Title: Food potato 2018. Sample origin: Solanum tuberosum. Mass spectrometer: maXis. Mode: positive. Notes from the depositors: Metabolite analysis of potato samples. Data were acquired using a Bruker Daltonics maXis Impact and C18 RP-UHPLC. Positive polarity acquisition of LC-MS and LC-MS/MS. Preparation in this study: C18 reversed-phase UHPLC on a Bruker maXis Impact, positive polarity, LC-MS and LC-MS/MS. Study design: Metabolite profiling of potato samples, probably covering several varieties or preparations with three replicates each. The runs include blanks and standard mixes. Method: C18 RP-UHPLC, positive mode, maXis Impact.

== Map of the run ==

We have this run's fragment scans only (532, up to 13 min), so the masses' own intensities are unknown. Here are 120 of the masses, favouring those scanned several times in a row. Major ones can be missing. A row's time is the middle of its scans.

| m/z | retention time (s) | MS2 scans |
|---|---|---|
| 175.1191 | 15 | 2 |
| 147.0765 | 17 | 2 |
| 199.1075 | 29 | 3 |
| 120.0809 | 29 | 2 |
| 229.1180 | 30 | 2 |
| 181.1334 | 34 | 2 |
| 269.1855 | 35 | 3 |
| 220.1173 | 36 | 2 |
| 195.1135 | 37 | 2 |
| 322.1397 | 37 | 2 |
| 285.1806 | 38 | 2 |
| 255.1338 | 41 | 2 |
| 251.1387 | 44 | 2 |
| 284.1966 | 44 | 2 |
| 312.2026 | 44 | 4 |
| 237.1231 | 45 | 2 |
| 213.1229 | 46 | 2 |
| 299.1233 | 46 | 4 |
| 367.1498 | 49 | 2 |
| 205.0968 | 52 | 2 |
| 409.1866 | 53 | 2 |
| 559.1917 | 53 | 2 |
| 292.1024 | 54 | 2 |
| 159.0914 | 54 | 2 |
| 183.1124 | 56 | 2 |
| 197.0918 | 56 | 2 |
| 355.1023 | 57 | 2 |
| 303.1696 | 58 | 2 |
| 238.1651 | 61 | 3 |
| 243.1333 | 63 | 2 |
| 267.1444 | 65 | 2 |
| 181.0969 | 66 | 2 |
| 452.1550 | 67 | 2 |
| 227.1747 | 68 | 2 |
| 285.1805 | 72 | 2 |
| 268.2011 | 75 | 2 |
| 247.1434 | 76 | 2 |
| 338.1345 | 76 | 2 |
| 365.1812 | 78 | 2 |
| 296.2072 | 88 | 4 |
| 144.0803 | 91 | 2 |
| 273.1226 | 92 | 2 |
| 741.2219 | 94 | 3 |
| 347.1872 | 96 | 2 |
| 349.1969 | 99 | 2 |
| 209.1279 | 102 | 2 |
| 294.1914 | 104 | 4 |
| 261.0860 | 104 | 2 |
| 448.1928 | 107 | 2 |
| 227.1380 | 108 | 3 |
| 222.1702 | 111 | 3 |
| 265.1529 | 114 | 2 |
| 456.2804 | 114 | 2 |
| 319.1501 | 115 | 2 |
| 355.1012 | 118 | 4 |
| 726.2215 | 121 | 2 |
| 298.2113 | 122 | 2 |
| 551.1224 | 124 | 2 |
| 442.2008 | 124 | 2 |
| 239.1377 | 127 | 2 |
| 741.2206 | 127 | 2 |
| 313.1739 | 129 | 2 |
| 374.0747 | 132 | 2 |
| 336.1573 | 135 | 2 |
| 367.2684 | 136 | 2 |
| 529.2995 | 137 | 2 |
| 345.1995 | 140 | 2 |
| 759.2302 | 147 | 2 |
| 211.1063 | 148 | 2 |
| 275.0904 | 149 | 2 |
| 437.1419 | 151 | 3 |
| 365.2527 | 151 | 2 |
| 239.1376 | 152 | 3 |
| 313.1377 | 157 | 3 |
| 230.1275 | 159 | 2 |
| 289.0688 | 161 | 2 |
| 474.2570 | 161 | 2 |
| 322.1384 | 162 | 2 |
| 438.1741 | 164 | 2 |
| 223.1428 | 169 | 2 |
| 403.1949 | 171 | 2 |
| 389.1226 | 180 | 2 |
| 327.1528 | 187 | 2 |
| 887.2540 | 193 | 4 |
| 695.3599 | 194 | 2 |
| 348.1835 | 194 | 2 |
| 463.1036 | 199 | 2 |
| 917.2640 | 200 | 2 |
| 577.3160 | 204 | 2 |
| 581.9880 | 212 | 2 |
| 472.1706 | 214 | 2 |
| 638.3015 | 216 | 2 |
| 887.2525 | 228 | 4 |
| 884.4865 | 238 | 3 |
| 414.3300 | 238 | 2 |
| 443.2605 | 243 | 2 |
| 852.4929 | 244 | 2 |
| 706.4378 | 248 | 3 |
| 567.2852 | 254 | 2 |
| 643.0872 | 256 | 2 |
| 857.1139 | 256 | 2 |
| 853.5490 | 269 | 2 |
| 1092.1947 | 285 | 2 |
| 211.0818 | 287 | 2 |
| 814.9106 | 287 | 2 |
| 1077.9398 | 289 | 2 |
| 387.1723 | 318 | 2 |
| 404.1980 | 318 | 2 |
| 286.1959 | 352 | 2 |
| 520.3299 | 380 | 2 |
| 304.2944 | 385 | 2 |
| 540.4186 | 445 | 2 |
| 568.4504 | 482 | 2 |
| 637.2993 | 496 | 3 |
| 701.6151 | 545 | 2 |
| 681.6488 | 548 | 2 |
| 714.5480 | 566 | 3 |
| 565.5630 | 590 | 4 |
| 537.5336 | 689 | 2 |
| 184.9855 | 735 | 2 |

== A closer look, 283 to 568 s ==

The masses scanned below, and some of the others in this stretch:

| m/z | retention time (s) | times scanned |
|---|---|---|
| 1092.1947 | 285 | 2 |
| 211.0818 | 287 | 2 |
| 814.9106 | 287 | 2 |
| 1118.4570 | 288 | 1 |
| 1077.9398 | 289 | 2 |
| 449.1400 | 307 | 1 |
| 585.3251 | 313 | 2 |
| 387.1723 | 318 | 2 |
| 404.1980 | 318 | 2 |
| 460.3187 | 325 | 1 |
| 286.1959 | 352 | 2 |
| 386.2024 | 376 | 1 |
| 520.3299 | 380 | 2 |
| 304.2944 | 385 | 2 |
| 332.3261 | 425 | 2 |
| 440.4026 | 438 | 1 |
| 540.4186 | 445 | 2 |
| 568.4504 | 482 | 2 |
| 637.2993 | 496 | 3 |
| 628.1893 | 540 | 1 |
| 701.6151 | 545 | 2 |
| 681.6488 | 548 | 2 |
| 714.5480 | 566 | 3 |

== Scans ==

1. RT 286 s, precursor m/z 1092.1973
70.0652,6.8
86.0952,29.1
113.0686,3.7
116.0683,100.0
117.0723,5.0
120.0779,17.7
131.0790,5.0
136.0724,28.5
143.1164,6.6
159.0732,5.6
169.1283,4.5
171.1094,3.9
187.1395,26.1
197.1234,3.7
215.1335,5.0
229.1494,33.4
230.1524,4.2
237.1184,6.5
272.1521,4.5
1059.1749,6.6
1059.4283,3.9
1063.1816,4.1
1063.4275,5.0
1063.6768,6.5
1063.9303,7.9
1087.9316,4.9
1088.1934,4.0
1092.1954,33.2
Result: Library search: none. No formula scored well. Fragments with one fitting formula: 86.0952 C5H12N+, 70.0652 C4H8N+.

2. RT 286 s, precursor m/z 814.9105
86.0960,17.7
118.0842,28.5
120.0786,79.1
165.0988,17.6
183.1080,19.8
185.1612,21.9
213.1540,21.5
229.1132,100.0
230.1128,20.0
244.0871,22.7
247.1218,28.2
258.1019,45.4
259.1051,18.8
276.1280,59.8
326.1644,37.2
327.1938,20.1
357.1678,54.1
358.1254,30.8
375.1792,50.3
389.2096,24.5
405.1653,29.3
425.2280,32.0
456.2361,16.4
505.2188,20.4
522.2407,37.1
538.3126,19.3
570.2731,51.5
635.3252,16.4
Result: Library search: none. No formula scored well. Fragments with one fitting formula: 86.0960 C5H12N+.

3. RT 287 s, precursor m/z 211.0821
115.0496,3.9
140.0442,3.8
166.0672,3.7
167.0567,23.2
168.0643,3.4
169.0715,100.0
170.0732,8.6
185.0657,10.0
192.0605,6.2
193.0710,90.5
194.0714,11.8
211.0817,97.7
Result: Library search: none. Candidate ion formulas, none certain: C8H11N4O3+, score 0.65. Top candidate: [M+H]+ of C8H10N4O3. Precursor loses H2O to 193.0710, C2H2O to 169.0715.

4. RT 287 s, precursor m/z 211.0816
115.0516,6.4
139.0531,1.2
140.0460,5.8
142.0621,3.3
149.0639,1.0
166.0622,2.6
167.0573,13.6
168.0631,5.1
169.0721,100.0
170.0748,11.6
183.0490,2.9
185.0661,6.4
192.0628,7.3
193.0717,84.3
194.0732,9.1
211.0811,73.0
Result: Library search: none. Candidate ion formulas, none certain: C8H11N4O3+, score 0.68. Top candidate: [M+H]+ of C8H10N4O3. Under C8H11N4O3+: peaks explained: 193.0717 C8H9N4O2+, 185.0661 C6H9N4O3+, 169.0721 C6H9N4O2+, 140.0460 C5H6N3O2+. Precursor loses H2O to 193.0717, C2H2O to 169.0721.

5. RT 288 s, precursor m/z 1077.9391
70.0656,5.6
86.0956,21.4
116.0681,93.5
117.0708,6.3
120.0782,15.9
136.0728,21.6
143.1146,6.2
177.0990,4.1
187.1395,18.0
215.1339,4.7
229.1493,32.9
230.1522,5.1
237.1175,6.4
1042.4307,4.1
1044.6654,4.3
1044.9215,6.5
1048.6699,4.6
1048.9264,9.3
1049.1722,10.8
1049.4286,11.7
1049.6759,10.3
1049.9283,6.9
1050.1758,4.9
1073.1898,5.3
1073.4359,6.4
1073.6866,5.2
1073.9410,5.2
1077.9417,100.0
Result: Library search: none. No formula scored well. Fragments with one fitting formula: 86.0956 C5H12N+, 70.0656 C4H8N+.

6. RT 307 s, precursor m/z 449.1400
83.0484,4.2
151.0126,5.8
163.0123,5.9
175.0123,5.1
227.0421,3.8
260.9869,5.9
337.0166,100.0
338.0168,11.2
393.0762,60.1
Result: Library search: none. Candidate ion formulas, none certain: C17H25N2O12+, score 0.14. Precursor loses C4H8 to 393.0762.

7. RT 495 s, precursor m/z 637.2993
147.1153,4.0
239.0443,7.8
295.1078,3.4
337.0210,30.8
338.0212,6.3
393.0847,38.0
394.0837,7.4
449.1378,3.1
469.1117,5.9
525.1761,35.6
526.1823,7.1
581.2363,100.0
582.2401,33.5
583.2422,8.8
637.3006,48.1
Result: Fragments: 525.1761 C25H35O8P2+, 393.0847 C15H23O8P2+. Tentative composition C33H51O8P2+.

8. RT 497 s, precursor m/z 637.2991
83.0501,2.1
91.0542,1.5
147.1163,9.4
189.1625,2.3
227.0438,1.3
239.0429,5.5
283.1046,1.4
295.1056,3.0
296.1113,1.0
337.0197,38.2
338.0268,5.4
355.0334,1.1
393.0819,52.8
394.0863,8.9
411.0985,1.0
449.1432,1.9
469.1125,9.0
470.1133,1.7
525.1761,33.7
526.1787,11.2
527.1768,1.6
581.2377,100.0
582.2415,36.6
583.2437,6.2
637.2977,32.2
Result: Assigned product ions: 581.2377 C29H43O8P2+, 525.1761 C25H35O8P2+, 147.1163 C11H15+. Tentative composition C33H51O8P2+.

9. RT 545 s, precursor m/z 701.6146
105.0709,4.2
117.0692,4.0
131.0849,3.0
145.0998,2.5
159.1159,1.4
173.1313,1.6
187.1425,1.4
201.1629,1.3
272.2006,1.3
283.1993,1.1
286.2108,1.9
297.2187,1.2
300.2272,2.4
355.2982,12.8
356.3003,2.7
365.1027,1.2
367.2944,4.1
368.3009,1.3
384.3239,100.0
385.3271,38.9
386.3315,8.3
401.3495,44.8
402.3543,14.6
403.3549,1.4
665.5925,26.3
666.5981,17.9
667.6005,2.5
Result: Peaks explained: 665.5925 C44H77N2O2+, 384.3239 C26H42NO+, 355.2982 C25H39O+. Tentative composition C44H81N2O4+. Confidence 0.67. Likely class: Fatty Acyls.
Chance of each structure for C44H80N2O4 [M+H]+: 0.28 CCCCCCC(O)CCCCCCCCCCC(=O)NCc1cccc(CNC(=O)CCCCCCCCCCC(O)CCCCCC)c1; 0.17 CCCCCCC(O)CCCCCCCCCCC(=O)NCc1ccc(CNC(=O)CCCCCCCCCCC(O)CCCCCC)cc1; 0.03 CCCCCCCC(O)CCCCCCCCCC(=O)NCc1cccc(CNC(=O)CCCCCCCCCC(O)CCCCCCC)c1; 0.52 not listed

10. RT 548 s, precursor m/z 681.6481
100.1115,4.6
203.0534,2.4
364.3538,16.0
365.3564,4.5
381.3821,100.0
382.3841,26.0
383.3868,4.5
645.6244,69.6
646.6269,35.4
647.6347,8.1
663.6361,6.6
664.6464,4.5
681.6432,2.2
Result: Fragments: 663.6361 C42H83N2O3+, 645.6244 C42H81N2O2+, 381.3821 C24H49N2O+, 100.1115 C6H14N+. Tentatively CCCCCCC(O)CCCCCCCCCCC(=O)NCCCCCCNC(=O)CCCCCCCCCCC(O)CCCCCC or a related isomer (C42H84N2O4, [M+H]+). Confidence 0.51. Likely class: Fatty Acyls.

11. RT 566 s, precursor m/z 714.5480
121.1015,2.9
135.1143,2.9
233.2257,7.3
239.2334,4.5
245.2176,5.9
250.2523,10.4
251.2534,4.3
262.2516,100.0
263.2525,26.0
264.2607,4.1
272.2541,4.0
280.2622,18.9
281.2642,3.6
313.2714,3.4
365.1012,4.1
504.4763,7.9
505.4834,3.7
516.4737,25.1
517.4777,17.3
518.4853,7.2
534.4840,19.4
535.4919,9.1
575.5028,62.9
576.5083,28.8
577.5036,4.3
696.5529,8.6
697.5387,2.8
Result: Fragments: 575.5028 C37H67O4+, 534.4840 C34H64NO3+, 517.4777 C38H61+, 280.2622 C18H34NO+, 262.2516 C18H32N+, 250.2523 C17H32N+. A weak lead: HexCer 34:2;O3, C40H75NO9, [M+H]+. Confidence 0.53.

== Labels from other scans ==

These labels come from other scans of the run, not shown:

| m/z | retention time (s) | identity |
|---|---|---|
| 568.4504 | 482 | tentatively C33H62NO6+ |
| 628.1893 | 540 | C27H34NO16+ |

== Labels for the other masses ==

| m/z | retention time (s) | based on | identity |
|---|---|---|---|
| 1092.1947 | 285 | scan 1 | no label |
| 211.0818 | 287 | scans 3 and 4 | no label |
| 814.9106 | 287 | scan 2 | no label |
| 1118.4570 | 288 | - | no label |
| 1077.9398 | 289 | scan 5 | no label |
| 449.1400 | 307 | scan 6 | no label |
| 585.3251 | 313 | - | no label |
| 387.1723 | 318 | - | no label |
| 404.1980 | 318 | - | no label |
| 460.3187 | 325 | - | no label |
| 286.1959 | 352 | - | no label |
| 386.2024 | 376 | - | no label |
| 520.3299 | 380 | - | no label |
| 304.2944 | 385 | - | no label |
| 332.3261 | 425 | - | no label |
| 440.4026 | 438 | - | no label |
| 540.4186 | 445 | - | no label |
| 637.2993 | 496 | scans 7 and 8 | tentatively C33H51O8P2+ |
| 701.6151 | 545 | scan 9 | tentatively C44H81N2O4+ |
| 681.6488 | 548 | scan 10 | tentatively CCCCCCC(O)CCCCCCCCCCC(=O)NCCCCCCNC(=O)CCCCCCCCCCC(O)CCCCCC or an isomer, C42H84N2O4 [M+H]+, usually a lab contaminant |
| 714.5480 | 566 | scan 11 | tentatively HexCer 34:2;O3, C40H75NO9 [M+H]+ |